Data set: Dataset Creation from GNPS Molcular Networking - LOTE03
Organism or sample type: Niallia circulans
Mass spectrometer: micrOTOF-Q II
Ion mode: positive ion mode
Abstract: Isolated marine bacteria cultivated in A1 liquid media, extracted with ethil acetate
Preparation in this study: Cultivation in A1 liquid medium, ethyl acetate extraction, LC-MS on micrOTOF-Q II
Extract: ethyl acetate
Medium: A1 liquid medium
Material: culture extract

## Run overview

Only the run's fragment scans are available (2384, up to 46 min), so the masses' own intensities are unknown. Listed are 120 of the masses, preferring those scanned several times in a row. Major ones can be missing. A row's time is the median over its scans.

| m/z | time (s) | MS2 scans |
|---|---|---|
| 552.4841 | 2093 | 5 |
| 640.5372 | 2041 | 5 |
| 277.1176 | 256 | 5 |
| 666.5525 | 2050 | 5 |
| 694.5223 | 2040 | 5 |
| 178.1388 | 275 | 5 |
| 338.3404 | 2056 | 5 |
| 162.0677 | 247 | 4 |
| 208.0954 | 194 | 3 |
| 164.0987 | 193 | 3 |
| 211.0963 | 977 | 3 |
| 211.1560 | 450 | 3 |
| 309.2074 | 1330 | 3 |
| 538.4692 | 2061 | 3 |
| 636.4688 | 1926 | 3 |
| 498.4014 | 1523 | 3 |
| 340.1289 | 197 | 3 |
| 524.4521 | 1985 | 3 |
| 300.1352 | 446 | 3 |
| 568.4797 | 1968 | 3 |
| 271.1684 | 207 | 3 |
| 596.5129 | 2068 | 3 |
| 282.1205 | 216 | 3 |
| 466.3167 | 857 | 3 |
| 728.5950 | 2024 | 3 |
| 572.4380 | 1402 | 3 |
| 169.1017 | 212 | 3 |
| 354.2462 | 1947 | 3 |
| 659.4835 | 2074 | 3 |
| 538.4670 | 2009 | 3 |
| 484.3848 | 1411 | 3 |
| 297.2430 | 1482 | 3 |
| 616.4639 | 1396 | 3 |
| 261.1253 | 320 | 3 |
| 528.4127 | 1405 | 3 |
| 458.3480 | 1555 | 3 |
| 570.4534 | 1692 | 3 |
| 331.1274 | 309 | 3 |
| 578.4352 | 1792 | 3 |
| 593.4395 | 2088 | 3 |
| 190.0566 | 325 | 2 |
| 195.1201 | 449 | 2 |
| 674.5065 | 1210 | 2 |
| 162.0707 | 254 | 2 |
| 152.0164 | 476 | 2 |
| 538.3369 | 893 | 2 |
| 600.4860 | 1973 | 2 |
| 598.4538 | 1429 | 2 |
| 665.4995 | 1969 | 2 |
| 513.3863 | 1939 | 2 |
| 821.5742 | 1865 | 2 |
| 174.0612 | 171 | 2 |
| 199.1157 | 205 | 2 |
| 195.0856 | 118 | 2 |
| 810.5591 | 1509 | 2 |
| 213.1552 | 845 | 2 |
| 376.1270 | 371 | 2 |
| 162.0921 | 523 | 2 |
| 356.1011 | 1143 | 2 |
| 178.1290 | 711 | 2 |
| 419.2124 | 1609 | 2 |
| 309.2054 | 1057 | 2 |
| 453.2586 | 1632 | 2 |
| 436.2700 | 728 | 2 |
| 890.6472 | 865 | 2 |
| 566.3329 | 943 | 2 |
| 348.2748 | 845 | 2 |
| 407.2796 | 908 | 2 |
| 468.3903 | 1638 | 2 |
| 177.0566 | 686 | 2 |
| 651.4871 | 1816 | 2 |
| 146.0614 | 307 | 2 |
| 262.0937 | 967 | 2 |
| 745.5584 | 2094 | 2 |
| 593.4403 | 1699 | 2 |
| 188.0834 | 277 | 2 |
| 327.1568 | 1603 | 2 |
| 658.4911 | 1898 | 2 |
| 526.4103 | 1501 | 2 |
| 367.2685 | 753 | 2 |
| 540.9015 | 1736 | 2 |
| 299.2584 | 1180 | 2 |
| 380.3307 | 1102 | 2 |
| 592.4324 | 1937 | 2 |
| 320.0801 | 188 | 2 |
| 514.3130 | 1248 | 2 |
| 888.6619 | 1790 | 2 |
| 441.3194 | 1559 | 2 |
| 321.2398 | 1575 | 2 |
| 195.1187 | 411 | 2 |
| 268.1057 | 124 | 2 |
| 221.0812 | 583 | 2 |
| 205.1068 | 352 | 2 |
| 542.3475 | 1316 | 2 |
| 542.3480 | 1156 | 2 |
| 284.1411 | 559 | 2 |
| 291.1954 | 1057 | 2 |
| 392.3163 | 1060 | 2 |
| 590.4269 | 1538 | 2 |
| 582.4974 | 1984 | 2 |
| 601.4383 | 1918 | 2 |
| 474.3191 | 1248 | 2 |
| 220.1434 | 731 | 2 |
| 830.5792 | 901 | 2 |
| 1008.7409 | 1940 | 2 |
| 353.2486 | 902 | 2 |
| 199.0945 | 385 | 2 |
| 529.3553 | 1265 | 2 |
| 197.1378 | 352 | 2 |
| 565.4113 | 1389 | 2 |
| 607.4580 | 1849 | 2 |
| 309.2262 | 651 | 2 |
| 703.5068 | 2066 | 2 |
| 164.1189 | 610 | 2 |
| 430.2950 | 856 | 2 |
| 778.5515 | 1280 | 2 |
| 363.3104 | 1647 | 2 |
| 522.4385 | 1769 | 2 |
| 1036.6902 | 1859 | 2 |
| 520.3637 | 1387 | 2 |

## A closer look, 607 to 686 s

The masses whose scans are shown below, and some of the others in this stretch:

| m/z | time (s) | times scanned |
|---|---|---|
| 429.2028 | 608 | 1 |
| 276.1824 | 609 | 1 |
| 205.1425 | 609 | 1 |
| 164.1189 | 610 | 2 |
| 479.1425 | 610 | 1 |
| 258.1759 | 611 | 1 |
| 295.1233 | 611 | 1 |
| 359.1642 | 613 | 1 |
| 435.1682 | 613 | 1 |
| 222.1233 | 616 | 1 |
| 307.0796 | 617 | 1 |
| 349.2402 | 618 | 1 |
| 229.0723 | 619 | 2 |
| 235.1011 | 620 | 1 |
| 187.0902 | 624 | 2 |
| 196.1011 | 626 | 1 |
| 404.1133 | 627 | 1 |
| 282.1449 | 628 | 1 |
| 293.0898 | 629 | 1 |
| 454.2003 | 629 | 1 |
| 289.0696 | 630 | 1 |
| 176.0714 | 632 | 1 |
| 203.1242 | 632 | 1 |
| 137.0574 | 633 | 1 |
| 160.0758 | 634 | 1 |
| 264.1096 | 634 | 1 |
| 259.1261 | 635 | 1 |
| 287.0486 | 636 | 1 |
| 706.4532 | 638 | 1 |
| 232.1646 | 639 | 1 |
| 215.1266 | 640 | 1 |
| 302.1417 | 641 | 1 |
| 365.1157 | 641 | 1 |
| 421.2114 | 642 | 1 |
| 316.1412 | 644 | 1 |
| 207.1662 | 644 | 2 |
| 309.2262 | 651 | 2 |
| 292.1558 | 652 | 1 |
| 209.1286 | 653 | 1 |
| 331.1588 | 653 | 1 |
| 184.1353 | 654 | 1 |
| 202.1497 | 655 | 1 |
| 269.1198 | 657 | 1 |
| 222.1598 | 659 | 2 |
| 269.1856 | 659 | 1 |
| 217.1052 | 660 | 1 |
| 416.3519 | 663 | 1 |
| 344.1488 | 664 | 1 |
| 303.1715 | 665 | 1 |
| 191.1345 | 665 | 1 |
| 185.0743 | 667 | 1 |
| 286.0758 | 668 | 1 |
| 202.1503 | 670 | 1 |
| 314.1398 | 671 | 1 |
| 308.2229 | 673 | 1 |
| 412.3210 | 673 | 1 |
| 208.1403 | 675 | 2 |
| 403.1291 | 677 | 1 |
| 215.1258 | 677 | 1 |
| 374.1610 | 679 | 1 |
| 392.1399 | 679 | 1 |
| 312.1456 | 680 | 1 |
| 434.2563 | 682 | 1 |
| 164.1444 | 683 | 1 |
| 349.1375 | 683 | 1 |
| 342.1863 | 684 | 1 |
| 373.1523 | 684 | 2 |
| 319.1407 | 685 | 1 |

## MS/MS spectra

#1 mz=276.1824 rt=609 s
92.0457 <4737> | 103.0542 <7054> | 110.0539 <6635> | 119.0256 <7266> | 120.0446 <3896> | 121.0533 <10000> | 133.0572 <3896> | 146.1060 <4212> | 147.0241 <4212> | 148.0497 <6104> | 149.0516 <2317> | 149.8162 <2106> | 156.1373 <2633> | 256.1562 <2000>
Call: Unknown.

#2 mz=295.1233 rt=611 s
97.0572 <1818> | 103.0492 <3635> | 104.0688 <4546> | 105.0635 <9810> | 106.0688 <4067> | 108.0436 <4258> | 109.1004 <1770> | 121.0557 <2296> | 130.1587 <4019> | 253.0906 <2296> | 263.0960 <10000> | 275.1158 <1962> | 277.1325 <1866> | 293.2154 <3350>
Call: Losses from the precursor: HF to 275.1158, CH4O to 263.0960. Low-mass fragments fit 103.0492 C3H7N2O2+.

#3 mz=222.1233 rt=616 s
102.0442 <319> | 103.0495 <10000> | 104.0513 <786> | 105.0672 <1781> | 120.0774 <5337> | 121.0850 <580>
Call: Formula candidates: C11H16N3O2+ 0.67. If C11H16N3O2+: assigned ions: 120.0774 C3H10N3O2+, 103.0495 C3H7N2O2+.

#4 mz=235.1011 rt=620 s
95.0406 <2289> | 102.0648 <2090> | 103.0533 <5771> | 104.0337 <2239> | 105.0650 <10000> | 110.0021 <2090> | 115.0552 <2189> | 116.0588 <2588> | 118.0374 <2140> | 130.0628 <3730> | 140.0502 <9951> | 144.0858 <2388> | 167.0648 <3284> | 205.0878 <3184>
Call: Low-mass fragments fit 115.0552 C9H7+, 105.0650 C3H9N2O2+.

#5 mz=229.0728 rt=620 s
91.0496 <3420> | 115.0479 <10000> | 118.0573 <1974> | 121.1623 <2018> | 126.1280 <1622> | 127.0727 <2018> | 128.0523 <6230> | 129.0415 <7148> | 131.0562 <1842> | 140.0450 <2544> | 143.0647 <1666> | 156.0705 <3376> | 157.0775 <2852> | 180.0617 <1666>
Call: No annotation.

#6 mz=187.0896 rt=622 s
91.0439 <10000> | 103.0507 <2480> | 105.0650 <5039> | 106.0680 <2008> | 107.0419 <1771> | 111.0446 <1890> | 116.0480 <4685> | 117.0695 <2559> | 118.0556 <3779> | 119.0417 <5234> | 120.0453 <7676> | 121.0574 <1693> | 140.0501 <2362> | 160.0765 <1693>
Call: Not annotated.

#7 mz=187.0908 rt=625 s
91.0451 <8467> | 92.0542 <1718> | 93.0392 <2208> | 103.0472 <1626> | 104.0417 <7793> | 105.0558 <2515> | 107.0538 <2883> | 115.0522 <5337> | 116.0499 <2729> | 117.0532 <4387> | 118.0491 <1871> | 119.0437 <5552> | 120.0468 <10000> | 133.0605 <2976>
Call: No confident match or formula.

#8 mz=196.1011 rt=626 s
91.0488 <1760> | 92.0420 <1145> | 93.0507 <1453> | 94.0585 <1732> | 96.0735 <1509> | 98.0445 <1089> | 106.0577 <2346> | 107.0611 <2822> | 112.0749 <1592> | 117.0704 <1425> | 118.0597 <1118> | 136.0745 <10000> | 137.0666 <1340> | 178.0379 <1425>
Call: Unknown.

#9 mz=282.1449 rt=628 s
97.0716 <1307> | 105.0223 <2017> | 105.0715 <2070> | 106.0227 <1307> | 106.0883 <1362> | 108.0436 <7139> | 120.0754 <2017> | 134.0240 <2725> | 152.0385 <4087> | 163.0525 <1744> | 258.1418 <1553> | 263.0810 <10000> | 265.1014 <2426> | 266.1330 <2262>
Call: No annotation.

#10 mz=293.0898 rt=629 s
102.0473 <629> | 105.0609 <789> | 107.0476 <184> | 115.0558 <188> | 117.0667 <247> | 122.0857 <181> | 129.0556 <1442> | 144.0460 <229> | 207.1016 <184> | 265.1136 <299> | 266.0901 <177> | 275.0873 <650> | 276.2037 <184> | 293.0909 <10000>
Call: Tentative composition C17H13N2O3+. A better scan would help confirm this.

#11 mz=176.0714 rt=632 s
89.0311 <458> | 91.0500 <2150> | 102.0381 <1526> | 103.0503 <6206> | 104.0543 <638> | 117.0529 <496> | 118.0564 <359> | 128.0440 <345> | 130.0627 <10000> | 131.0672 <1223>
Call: Tentative composition C10H10NO2+. A better scan would help confirm this. Some main peaks are unassigned, so the spectrum may be mixed.

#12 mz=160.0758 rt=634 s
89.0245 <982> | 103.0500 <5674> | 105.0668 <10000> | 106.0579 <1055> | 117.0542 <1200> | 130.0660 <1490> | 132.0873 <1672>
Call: C10H10NO+; most likely C10H9NO as [M+H]+. No structure assigned. Some main peaks are unassigned, so the spectrum may be mixed.

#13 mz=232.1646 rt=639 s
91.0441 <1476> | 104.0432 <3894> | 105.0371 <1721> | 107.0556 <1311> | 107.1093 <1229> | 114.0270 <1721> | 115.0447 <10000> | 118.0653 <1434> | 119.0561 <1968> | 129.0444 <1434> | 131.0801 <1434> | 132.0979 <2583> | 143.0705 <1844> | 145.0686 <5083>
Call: Unassigned.

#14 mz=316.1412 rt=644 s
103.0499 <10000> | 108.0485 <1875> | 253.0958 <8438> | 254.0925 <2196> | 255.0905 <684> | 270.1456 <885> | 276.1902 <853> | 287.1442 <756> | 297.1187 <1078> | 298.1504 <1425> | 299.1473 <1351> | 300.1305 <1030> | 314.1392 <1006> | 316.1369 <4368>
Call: Formula candidates: C15H18N5O3+ 0.08. Low-mass fragments fit 103.0499 C3H7N2O2+.

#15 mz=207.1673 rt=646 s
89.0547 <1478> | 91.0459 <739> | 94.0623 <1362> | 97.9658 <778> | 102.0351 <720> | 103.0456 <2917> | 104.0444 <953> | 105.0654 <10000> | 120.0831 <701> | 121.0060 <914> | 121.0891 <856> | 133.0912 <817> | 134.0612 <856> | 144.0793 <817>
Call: Unknown.

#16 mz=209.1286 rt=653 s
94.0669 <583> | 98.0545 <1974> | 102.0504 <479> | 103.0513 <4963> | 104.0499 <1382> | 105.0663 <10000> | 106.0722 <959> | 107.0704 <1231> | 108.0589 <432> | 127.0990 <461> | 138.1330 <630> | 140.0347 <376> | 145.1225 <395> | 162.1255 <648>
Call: Tentative composition C11H17N2O2+.
Peak formulas, by exact mass:
- 103.0513 C3H7N2O2+
- 104.0499 C7H6N+
- 105.0663 C3H9N2O2+

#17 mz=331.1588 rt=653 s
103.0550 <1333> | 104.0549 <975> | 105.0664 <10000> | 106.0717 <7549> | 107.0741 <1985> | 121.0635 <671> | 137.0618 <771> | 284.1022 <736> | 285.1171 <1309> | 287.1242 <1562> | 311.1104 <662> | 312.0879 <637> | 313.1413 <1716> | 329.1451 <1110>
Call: Losses from the precursor: C2H6O to 285.1171. Low-mass fragments fit 103.0550 C8H7+.

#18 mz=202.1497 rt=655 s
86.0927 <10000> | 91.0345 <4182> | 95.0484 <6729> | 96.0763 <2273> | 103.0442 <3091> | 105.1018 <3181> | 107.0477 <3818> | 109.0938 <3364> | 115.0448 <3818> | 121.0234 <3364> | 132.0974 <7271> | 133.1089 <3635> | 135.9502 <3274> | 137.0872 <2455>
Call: Not annotated.

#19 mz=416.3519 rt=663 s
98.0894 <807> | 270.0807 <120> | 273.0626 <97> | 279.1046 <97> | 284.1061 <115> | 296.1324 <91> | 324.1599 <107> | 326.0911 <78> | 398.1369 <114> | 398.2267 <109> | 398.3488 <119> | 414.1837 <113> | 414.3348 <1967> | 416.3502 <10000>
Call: Tentative composition C27H46NO2+.

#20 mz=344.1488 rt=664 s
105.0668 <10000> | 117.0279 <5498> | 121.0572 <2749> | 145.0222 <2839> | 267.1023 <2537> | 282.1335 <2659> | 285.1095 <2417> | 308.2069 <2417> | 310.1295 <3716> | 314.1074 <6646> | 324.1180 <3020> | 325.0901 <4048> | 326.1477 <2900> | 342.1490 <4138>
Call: Tentative composition C19H22NO5+. Some main peaks are unassigned, so the spectrum may be mixed.

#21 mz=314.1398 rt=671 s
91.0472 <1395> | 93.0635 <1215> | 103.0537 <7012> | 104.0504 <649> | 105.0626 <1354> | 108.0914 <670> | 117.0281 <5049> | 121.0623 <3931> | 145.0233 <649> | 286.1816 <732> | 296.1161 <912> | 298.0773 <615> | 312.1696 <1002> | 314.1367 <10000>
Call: Tentative composition C18H20NO4+.

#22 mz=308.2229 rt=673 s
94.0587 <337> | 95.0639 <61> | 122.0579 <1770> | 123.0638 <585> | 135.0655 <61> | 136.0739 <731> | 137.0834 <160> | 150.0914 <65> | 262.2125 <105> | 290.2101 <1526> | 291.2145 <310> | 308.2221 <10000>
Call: Tentative composition C18H30NO3+. This spectrum alone may not be enough to confirm it.

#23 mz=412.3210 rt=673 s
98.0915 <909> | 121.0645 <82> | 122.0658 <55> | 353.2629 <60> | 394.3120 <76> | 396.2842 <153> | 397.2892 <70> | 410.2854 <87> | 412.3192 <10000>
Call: Tentative composition C27H42NO2+.

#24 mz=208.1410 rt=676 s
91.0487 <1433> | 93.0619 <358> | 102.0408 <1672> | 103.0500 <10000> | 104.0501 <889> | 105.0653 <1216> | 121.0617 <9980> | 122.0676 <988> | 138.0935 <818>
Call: Formula candidates: C6H18N5O3+ 0.35. Low-mass fragments fit 105.0653 C3H9N2O2+, 103.0500 C3H7N2O2+.

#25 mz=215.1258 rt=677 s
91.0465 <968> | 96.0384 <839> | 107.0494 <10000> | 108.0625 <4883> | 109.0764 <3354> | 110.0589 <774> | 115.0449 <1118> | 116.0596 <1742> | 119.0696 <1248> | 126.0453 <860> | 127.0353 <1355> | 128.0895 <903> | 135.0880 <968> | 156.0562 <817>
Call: Low-mass fragments fit 119.0696 C5H11O3+, 109.0764 C6H9N2+.

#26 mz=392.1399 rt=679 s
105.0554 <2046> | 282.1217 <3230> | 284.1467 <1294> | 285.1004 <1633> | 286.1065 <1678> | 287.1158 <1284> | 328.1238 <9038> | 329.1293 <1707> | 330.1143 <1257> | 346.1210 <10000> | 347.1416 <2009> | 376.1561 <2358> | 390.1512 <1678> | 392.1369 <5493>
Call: Losses from the precursor: CH2O2 + H2O to 328.1238. Low-mass fragments fit 105.0554 C4H9O3+.

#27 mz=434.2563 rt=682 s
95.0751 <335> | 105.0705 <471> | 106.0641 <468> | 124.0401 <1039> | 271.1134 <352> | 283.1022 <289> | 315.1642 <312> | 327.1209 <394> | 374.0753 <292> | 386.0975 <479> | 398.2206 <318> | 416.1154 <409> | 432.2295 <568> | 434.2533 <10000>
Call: Low-mass fragments fit 124.0401 C6H6NO2+, 105.0705 C8H9+.

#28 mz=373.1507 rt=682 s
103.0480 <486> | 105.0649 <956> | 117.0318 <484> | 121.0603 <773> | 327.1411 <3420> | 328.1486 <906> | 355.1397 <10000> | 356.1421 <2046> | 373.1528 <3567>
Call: Losses from the precursor: H2O to 355.1397. Low-mass fragments fit 105.0649 C3H9N2O2+.

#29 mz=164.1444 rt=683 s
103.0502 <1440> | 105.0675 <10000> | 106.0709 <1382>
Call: Tentative composition C11H18N+. This spectrum alone may not be enough to confirm it. Some main peaks are unassigned, so the spectrum may be mixed.

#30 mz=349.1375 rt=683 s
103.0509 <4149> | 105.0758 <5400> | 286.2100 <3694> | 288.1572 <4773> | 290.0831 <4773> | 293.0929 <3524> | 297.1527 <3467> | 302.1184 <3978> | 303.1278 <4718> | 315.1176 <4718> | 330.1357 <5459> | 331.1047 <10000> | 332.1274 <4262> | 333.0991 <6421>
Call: Not annotated.

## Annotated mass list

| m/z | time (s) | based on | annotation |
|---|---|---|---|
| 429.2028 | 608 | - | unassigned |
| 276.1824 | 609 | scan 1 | unassigned |
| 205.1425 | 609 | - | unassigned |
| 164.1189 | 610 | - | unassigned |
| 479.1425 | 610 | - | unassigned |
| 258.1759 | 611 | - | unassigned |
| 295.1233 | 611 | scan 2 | unassigned |
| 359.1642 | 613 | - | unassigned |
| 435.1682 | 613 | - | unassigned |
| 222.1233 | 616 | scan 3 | unassigned |
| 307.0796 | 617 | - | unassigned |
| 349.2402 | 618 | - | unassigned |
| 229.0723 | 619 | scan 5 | unassigned |
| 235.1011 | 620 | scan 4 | unassigned |
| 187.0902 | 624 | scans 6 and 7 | unassigned |
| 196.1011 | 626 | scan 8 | unassigned |
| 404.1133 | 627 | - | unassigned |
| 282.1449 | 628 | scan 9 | unassigned |
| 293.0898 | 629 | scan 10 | tentatively C17H13N2O3+ |
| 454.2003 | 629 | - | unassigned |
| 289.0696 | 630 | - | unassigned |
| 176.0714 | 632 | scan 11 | tentatively C10H10NO2+ (the spectrum may be mixed) |
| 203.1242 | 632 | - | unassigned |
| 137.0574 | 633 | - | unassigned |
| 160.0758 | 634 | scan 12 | probably C10H9NO [M+H]+ (the spectrum may be mixed) |
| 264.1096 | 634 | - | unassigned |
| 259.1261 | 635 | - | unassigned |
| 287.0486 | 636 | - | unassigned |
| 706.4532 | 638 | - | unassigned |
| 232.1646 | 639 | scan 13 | unassigned |
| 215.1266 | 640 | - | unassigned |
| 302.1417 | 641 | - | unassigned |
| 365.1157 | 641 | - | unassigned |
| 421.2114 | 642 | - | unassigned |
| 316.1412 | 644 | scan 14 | unassigned |
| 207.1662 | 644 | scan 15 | unassigned |
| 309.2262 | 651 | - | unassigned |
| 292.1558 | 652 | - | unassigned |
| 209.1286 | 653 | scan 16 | tentatively C11H17N2O2+ |
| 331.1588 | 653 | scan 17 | unassigned |
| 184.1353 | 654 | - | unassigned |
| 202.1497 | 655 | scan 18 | unassigned |
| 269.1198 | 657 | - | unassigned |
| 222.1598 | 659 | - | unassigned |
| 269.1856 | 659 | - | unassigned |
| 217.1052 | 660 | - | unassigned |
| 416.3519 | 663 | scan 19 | tentatively C27H46NO2+ |
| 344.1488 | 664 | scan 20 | tentatively C19H22NO5+ (the spectrum may be mixed) |
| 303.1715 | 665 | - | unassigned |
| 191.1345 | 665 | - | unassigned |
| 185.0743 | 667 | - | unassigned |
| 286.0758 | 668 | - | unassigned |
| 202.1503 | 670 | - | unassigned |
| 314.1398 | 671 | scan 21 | tentatively C18H20NO4+ |
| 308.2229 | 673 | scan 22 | tentatively C18H30NO3+ |
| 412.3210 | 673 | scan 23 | tentatively C27H42NO2+ |
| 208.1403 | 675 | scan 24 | unassigned |
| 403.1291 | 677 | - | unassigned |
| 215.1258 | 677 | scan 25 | unassigned |
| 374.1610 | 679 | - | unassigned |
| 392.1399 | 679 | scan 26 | unassigned |
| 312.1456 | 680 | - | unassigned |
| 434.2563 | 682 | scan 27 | unassigned |
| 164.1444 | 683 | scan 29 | tentatively C11H18N+ (the spectrum may be mixed) |
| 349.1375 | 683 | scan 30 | unassigned |
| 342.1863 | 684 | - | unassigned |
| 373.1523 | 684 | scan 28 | unassigned |
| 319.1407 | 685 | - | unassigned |